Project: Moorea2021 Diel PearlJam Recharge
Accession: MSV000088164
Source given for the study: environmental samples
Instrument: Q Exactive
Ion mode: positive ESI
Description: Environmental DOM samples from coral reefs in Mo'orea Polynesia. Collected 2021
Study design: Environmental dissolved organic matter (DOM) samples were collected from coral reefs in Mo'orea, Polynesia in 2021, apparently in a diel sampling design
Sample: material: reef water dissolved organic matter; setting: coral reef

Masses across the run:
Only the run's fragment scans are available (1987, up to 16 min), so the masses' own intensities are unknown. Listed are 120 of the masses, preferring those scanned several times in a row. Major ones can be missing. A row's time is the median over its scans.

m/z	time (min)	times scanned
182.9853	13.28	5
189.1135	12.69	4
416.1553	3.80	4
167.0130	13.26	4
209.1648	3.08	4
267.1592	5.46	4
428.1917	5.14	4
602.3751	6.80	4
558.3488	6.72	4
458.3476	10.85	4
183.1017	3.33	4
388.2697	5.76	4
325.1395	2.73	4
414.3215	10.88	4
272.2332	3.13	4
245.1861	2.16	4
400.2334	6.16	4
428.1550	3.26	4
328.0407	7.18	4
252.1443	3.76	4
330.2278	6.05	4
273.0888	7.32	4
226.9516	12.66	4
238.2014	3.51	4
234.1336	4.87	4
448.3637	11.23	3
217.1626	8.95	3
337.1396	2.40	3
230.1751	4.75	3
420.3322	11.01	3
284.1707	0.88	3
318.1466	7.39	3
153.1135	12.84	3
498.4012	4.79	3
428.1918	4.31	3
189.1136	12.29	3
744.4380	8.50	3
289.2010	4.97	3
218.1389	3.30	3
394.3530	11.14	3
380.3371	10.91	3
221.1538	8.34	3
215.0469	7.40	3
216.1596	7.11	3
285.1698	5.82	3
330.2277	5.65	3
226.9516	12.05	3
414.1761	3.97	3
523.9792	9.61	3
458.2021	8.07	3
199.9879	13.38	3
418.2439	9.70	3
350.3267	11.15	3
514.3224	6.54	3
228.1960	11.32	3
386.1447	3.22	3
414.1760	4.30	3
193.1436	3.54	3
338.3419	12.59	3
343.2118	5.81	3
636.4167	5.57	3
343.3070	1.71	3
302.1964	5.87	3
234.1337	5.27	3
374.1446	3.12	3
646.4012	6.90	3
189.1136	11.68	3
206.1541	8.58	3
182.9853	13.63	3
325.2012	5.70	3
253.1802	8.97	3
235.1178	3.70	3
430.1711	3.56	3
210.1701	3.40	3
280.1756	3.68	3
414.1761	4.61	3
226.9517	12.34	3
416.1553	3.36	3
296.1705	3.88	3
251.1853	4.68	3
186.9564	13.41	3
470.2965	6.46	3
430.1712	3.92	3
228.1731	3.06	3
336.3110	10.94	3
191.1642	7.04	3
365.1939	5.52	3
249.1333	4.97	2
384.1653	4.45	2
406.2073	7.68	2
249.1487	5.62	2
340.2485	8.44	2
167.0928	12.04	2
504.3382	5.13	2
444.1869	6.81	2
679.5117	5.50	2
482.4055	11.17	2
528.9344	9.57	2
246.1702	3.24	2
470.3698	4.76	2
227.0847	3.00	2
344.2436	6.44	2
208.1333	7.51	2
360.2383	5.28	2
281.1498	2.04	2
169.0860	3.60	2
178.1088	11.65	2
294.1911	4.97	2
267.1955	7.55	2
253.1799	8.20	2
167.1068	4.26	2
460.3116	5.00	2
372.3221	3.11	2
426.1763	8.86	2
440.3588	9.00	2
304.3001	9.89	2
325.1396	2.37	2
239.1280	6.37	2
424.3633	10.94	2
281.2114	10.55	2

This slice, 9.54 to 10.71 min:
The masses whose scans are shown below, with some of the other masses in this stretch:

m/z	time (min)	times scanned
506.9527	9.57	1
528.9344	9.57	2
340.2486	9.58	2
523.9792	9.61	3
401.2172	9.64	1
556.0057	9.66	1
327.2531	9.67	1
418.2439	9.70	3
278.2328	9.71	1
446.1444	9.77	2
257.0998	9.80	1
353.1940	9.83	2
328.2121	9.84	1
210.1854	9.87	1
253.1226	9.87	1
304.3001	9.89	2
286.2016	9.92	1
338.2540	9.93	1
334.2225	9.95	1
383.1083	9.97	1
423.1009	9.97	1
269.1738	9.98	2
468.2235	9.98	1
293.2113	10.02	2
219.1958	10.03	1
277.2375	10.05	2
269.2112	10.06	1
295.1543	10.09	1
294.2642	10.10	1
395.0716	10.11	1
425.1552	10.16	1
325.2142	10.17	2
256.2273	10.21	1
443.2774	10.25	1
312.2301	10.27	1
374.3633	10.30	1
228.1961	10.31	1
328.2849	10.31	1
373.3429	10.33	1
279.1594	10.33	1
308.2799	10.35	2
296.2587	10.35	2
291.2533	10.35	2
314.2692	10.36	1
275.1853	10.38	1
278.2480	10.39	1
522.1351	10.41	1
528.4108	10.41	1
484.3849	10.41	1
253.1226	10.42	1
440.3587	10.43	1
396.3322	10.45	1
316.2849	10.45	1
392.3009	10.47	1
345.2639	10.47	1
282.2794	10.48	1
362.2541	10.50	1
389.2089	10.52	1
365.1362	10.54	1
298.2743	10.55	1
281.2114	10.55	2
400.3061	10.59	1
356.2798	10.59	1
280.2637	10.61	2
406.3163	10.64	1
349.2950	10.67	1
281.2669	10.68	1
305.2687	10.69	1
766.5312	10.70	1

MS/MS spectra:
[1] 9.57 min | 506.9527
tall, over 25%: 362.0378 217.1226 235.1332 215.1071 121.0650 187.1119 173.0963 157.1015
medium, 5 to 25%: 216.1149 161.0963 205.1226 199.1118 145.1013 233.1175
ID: Fragments with one fitting formula: 157.1015 C12H13+, 145.1013 C11H13+, 121.0650 C8H9O+. No confident formula. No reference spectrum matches.

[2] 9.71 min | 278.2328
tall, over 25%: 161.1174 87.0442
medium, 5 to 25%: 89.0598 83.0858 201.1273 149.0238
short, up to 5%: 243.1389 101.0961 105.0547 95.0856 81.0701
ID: Ion formula probably C14H32NO4+. Another ion of the same compound would help confirm this. (p = 0.54).
Assigned peaks: 83.0858: C6H11+; 87.0442: C4H7O2+; 161.1174: C8H17O3+

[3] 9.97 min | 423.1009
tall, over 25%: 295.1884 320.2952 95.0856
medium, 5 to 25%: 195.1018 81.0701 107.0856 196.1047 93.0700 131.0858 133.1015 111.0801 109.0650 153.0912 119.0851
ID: Fragments with one fitting formula: 153.0912 C9H13O2+, 133.1015 C10H13+, 131.0858 C10H11+, 119.0851 C9H11+, 111.0801 C7H11O+, 109.0650 C7H9O+, 107.0856 C8H11+, 95.0856 C7H11+, 93.0700 C7H9+, 81.0701 C6H9+. No confident formula. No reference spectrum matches.

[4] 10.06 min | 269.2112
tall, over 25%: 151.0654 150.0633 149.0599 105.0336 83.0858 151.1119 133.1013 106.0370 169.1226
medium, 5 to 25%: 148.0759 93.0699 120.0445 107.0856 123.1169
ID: The ion is C16H29O3+. This scan alone may not settle the call. Some main peaks are unassigned, so the spectrum may be mixed.

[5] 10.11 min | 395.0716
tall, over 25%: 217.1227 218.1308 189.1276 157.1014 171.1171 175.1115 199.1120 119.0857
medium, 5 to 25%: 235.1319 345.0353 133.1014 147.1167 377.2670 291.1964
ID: Fragments with one fitting formula: 171.1171 C13H15+, 157.1014 C12H13+, 147.1167 C11H15+, 133.1014 C10H13+, 119.0857 C9H11+. Formula candidates: C16H20BrN4O3+, score 0.13. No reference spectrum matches.

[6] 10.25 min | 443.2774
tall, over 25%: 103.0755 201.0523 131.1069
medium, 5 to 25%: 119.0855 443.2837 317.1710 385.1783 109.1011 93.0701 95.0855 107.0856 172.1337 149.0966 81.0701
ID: Ion formula probably C20H44O8P+. (p = 0.54).
Assigned peaks: 81.0701: C6H9+; 93.0701: C7H9+; 95.0855: C7H11+; 103.0755: C5H11O2+; 107.0856: C8H11+; 109.1011: C8H13+; 119.0855: C9H11+; 131.1069: C7H15O2+; 149.0966: C10H13O+; 201.0523: C5H14O6P+

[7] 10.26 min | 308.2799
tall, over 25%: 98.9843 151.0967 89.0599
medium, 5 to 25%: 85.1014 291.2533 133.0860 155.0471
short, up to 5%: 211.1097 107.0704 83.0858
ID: Likely formula C16H34O4 ([M+NH4]+, ion C16H38NO4+). (p = 0.94). Likely class: Organooxygen compounds.
Assigned peaks: 85.1014: C6H13+; 151.0967: C6H15O4+; 291.2533: C16H35O4+ loss of NH3
Chance of each structure for C16H34O4 [M+NH4]+: 18% 2-[2-(2-decoxyethoxy)ethoxy]ethanol, CCCCCCCCCCOCCOCCOCCO; 8% 2-[2-[2-(8-methylnonoxy)ethoxy]ethoxy]ethanol, CC(C)CCCCCCCOCCOCCOCCO; 4% 2-[2-[2-(2-methylnonoxy)ethoxy]ethoxy]ethanol, CCCCCCCC(C)COCCOCCOCCO; 3% 2-[2-[2-(3-methylnonoxy)ethoxy]ethoxy]ethanol, CCCCCCC(C)CCOCCOCCOCCO; 67% none of these

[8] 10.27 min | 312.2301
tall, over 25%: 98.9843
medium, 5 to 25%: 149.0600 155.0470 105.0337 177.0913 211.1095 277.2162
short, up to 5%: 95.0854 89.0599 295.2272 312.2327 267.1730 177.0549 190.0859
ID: Ion formula probably C14H35NO4P+. (p = 0.72). Likely class: Organic phosphoric acids and derivatives.
Assigned peaks: 98.9843: H4O4P+; 155.0470: C4H12O4P+; 211.1095: C8H20O4P+; 312.2327: C14H35NO4P+ (precursor)
Chance of each structure for C14H31O4P [M+NH4]+: 11% dibutyl hexyl phosphate, CCCCCCOP(=O)(OCCCC)OCCCC; 4% butyl ethyl octyl phosphate, CCCCCCCCOP(=O)(OCC)OCCCC; 85% none of these

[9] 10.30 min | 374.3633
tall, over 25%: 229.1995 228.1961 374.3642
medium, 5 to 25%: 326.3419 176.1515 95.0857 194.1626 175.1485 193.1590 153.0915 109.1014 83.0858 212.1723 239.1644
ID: Fragments with one fitting formula: 153.0915 C9H13O2+, 109.1014 C8H13+, 95.0857 C7H11+, 83.0858 C6H11+. No confident formula. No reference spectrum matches.

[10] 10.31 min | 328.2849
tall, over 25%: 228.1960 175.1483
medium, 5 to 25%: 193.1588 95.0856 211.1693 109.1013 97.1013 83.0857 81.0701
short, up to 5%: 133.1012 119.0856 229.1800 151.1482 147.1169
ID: The ion is C19H38NO3+. This scan alone may not settle the call. (p = 0.95).
Assigned peaks: 81.0701: C6H9+; 83.0857: C6H11+; 95.0856: C7H11+; 97.1013: C7H13+; 109.1013: C8H13+; 133.1012: C10H13+; 175.1483: C13H19+; 211.1693: C13H23O2+; 228.1960: C13H26NO2+

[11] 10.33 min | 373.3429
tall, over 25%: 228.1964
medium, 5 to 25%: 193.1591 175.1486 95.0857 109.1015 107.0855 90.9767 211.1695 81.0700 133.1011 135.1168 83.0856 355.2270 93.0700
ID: Formula candidates: C21H45N2O3+, score 0.61. If C21H45N2O3+: assigned ions: 228.1964 C13H26NO2+, 193.1591 C13H21O+, 175.1486 C13H19+, 135.1168 C10H15+, 133.1011 C10H13+, 109.1015 C8H13+, 107.0855 C8H11+, 95.0857 C7H11+, 93.0700 C7H9+, 83.0856 C6H11+, 81.0700 C6H9+. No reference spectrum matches.

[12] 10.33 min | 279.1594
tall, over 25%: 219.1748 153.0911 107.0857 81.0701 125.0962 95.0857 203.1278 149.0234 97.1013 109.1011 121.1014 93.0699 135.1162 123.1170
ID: [M+H]+ of C16H22O4; a weak lead is 1-O-methyl 9-O-phenyl nonanedioate, COC(=O)CCCCCCCC(=O)Oc1ccccc1 or something close to it. (p = 0.51).
Assigned peaks: 81.0701: C6H9+; 93.0699: C7H9+; 95.0857: C7H11+; 97.1013: C7H13+; 107.0857: C8H11+; 109.1011: C8H13+; 121.1014: C9H13+; 123.1170: C9H15+; 125.0962: C8H13O+; 135.1162: C10H15+; 149.0234: C8H5O3+; 153.0911: C9H13O2+; 203.1278: C10H19O4+ loss of C6H4
Chance of each structure for C16H22O4 [M+H]+: 30% 1-O-methyl 9-O-phenyl nonanedioate, COC(=O)CCCCCCCC(=O)Oc1ccccc1; 70% none of these

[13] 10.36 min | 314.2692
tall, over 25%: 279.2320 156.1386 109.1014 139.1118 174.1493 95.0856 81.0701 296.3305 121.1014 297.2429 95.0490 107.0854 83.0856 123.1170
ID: The ion is C18H36NO3+. (p = 1.00).
Assigned peaks: 81.0701: C6H9+; 83.0856: C6H11+; 95.0490: C6H7O+; 95.0856: C7H11+; 107.0854: C8H11+; 109.1014: C8H13+; 121.1014: C9H13+; 123.1170: C9H15+; 139.1118: C9H15O+; 156.1386: C9H18NO+; 174.1493: C9H20NO2+; 279.2320: C18H31O2+ loss of H2O + NH3; 297.2429: C18H33O3+ loss of NH3

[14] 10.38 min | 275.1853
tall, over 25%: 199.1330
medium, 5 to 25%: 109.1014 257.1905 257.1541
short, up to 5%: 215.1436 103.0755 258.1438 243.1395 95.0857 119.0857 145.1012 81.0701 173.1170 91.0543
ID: Likely formula C14H26O5 ([M+H]+, ion C14H27O5+). (p = 0.93). Likely class: Fatty Acyls.
Assigned peaks: 103.0755: C5H11O2+; 109.1014: C8H13+; 199.1330: C11H19O3+ loss of C3H8O2

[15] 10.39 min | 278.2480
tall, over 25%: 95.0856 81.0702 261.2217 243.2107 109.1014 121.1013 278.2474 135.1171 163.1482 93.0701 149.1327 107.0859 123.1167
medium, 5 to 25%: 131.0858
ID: The ion is C18H32NO+. (p = 0.96).
Assigned peaks: 81.0702: C6H9+; 93.0701: C7H9+; 95.0856: C7H11+; 107.0859: C8H11+; 109.1014: C8H13+; 121.1013: C9H13+; 123.1167: C9H15+; 131.0858: C10H11+; 135.1171: C10H15+; 149.1327: C11H17+; 163.1482: C12H19+; 243.2107: C18H27+ loss of H2O + NH3; 261.2217: C18H29O+ loss of NH3; 278.2474: C18H32NO+ (precursor)

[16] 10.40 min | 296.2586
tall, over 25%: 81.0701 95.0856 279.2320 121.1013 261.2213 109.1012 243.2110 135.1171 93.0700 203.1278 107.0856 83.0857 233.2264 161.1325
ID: The ion is C18H34NO2+. (p = 1.00).
Assigned peaks: 81.0701: C6H9+; 83.0857: C6H11+; 93.0700: C7H9+; 95.0856: C7H11+; 107.0856: C8H11+; 109.1012: C8H13+; 121.1013: C9H13+; 135.1171: C10H15+; 161.1325: C12H17+; 233.2264: C17H29+ loss of CH5NO2; 243.2110: C18H27+ loss of 2 H2O + NH3; 261.2213: C18H29O+ loss of H2O + NH3; 279.2320: C18H31O2+ loss of NH3

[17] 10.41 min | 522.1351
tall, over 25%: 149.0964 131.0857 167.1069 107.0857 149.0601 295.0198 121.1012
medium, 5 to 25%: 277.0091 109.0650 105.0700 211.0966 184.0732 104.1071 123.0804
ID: Fragments with one fitting formula: 167.1069 C10H15O2+, 149.0964 C10H13O+, 131.0857 C10H11+, 123.0804 C8H11O+, 121.1012 C9H13+, 109.0650 C7H9O+, 107.0857 C8H11+, 105.0700 C8H9+, 104.1071 C5H14NO+. No confident formula. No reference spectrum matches.

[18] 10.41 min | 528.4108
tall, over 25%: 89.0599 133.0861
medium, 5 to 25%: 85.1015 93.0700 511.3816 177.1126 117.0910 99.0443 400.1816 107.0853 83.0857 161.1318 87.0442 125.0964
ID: Likely formula C26H54O9 ([M+NH4]+, ion C26H58NO9+). (p = 0.96). Likely class: Organooxygen compounds.
Assigned peaks: 83.0857: C6H11+; 85.1015: C6H13+; 87.0442: C4H7O2+; 89.0599: C4H9O2+; 93.0700: C7H9+; 99.0443: C5H7O2+; 107.0853: C8H11+; 117.0910: C6H13O2+; 125.0964: C8H13O+; 133.0861: C6H13O3+; 161.1318: C12H17+; 177.1126: C8H17O4+
Chance of each structure for C26H54O9 [M+NH4]+: 46% CCCCCCCCCCOCCOCCOCCOCCOCCOCCOCCOCCO; 5% CC(C)CCCCCCCOCCOCCOCCOCCOCCOCCOCCOCCO; 49% none of these

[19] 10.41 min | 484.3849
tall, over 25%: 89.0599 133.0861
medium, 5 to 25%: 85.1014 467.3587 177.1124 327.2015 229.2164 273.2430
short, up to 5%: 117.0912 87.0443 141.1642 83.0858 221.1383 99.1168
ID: [M+NH4]+ of C24H50O8; a weak lead is CCCCCCCCCCOCCOCCOCCOCCOCCOCCOCCO or something close to it. (p = 0.66). Likely class: Organooxygen compounds.
Assigned peaks: 85.1014: C6H13+; 89.0599: C4H9O2+; 117.0912: C6H13O2+; 133.0861: C6H13O3+; 177.1124: C8H17O4+; 229.2164: C14H29O2+; 327.2015: C14H31O8+; 467.3587: C24H51O8+ loss of NH3

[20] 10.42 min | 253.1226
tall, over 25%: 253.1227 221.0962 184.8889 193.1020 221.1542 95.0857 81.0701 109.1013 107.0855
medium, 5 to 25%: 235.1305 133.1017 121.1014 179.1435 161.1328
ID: The ion is C17H17O2+. This scan alone may not settle the call. (p = 0.97).
Assigned peaks: 81.0701: C6H9+; 95.0857: C7H11+; 107.0855: C8H11+; 121.1014: C9H13+; 133.1017: C10H13+; 193.1020: C15H13+ loss of C2H4O2; 221.0962: C16H13O+ loss of CH4O; 253.1227: C17H17O2+ (precursor)

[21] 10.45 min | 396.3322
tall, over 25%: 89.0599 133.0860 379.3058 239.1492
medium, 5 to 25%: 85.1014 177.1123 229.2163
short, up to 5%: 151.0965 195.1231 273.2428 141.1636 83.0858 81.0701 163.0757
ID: [M+NH4]+ of C20H42O6; a weak lead is 2-[2-[2-[2-(2-decoxyethoxy)ethoxy]ethoxy]ethoxy]ethanol, CCCCCCCCCCOCCOCCOCCOCCOCCO or something close to it. (p = 0.51). Likely class: Organooxygen compounds.
Assigned peaks: 85.1014: C6H13+; 89.0599: C4H9O2+; 133.0860: C6H13O3+; 151.0965: C6H15O4+; 177.1123: C8H17O4+; 239.1492: C10H23O6+; 379.3058: C20H43O6+ loss of NH3

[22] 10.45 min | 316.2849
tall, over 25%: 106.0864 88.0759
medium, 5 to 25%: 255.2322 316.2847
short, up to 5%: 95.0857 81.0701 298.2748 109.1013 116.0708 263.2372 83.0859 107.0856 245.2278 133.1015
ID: [M+H]+ of C18H37NO3; a weak lead is N,N-bis(2-hydroxyethyl)tetradecanamide, CCCCCCCCCCCCCC(=O)N(CCO)CCO or something close to it. (p = 0.54). Likely class: Fatty Acyls.
Assigned peaks: 81.0701: C6H9+; 88.0759: C4H10NO+; 95.0857: C7H11+; 106.0864: C4H12NO2+; 255.2322: C16H31O2+ loss of C2H7NO; 316.2847: C18H38NO3+ (precursor)

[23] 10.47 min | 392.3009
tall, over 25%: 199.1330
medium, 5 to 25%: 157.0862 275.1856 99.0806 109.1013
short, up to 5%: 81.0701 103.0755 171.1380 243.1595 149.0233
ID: Likely formula C20H38O6 ([M+NH4]+, ion C20H42NO6+). (p = 0.88).
Assigned peaks: 81.0701: C6H9+; 99.0806: C6H11O+; 103.0755: C5H11O2+; 109.1013: C8H13+; 157.0862: C8H13O3+; 171.1380: C10H19O2+; 199.1330: C11H19O3+; 275.1856: C14H27O5+

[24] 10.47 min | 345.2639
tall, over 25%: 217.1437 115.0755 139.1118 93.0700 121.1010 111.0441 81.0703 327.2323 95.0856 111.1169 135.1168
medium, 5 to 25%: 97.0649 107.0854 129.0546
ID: Likely formula C19H36O5 ([M+H]+, ion C19H37O5+). (p = 0.97).
Assigned peaks: 81.0703: C6H9+; 93.0700: C7H9+; 95.0856: C7H11+; 97.0649: C6H9O+; 107.0854: C8H11+; 111.0441: C6H7O2+; 111.1169: C8H15+; 115.0755: C6H11O2+; 121.1010: C9H13+; 129.0546: C6H9O3+; 135.1168: C10H15+; 139.1118: C9H15O+; 217.1437: C11H21O4+
Chance of each structure for C19H36O5 [M+H]+: 12% O=C(O)CCCCCCCCCC(=O)OCCCCCCCCO (in silico); 4% 10-(9-hydroxynonoxy)-10-oxodecanoic acid, O=C(O)CCCCCCCCC(=O)OCCCCCCCCCO; 3% COC(=O)CCCCCCCCC(=O)OCCCCCCCCO (in silico); 81% none of these

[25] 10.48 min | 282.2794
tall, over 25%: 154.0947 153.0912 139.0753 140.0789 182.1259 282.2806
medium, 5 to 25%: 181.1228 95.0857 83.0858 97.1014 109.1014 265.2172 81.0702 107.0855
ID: The ion is C18H36NO+. This scan alone may not settle the call. Some main peaks are unassigned, so the spectrum may be mixed.

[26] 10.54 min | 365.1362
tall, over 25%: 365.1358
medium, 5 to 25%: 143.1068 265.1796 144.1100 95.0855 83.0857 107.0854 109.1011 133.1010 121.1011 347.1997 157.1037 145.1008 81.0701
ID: [M+Na]+ of C20H22O5; probably Di(propylene glycol) dibenzoate, CC(COCC(C)OC(=O)c1ccccc1)OC(=O)c1ccccc1 or a near isomer. (p = 0.73). Likely class: Benzene and substituted derivatives. Another ion of the same compound would help confirm this.
Assigned peaks: 81.0701: C6H9+; 83.0857: C6H11+; 95.0855: C7H11+; 107.0854: C8H11+; 109.1011: C8H13+; 121.1011: C9H13+; 133.1010: C10H13+; 143.1068: C8H15O2+; 145.1008: C11H13+; 365.1358: C20H22NaO5+ (precursor)

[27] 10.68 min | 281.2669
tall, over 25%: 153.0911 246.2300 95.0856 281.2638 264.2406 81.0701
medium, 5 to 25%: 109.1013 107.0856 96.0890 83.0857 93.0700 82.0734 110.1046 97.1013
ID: The ion is C18H34NO+. The selected precursor is its M+1 isotope peak.

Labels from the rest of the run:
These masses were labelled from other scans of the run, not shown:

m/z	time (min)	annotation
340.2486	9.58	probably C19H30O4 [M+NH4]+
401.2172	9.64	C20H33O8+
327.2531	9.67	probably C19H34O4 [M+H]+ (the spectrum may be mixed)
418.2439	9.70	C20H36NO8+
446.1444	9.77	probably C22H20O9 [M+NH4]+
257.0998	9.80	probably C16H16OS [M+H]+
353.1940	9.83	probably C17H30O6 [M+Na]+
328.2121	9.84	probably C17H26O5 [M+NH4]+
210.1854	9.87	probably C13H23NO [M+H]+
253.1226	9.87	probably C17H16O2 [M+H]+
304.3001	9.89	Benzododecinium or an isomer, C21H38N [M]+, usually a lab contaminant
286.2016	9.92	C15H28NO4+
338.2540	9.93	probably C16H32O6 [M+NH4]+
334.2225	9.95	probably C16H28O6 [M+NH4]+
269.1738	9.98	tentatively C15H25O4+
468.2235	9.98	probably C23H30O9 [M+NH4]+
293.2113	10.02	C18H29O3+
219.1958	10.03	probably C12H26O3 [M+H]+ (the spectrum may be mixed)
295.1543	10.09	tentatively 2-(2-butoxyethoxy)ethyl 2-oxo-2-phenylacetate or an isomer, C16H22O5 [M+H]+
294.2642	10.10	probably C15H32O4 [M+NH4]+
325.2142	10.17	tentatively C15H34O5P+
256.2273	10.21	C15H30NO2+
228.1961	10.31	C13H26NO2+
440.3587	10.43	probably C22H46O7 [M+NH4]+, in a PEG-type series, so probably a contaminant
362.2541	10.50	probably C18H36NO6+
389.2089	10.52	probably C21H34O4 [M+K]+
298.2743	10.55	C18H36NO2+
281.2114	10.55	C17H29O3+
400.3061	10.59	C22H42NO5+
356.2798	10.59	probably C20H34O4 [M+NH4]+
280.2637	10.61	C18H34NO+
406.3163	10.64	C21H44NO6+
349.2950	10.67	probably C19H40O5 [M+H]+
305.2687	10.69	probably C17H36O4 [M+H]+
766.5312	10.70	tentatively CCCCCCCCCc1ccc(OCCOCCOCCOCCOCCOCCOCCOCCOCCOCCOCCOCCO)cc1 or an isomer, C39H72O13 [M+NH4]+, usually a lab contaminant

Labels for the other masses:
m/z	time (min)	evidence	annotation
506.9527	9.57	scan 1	unknown
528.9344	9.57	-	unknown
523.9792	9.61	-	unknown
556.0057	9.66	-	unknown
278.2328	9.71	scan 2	tentatively C14H32NO4+
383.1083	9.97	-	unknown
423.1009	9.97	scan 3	unknown
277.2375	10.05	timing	probably [M+H]+ of the molecule that gives 294.2642 (C15H32O4)
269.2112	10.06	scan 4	probably C16H29O3+ (the spectrum may be mixed)
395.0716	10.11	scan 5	unknown
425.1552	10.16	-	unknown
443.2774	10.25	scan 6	tentatively C20H44O8P+
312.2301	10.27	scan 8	tentatively C14H35NO4P+
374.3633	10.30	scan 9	unknown
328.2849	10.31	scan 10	probably C19H38NO3+
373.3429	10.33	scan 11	unknown
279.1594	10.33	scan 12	tentatively 1-O-methyl 9-O-phenyl nonanedioate or an isomer, C16H22O4 [M+H]+
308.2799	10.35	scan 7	probably C16H34O4 [M+NH4]+, in a PEG-type series, so probably a contaminant
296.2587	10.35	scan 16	C18H34NO2+
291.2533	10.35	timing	probably [M+H]+ of the molecule that gives 308.2799 (C16H34O4), in a PEG-type series, so probably a contaminant
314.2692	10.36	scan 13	C18H36NO3+
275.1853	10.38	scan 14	probably C14H26O5 [M+H]+
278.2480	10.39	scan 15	C18H32NO+
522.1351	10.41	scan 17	unknown
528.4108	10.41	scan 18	probably C26H54O9 [M+NH4]+, in a PEG-type series, so probably a contaminant
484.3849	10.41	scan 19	tentatively CCCCCCCCCCOCCOCCOCCOCCOCCOCCOCCO or an isomer, C24H50O8 [M+NH4]+, usually a lab contaminant
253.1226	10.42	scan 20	probably C17H17O2+
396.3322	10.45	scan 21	tentatively 2-[2-[2-[2-(2-decoxyethoxy)ethoxy]ethoxy]ethoxy]ethanol or an isomer, C20H42O6 [M+NH4]+, usually a lab contaminant
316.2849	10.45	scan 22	tentatively N,N-bis(2-hydroxyethyl)tetradecanamide or an isomer, C18H37NO3 [M+H]+, usually a lab contaminant
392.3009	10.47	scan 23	probably C20H38O6 [M+NH4]+
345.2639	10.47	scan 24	probably C19H36O5 [M+H]+
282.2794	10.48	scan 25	probably C18H36NO+ (the spectrum may be mixed)
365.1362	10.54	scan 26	likely Di(propylene glycol) dibenzoate or an isomer, C20H22O5 [M+Na]+, usually a lab contaminant
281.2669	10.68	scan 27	perhaps an isotope peak of C18H34NO+

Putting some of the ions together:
- At 10.10 min, 2 masses probably come from one molecule, C15H32O4: 294.2642 [M+NH4]+ and 277.2375 [M+H]+.
- At 10.35 min, 2 masses probably come from one molecule, C16H34O4, in a PEG-type series, so probably a contaminant: 308.2799 [M+NH4]+ and 291.2533 [M+H]+.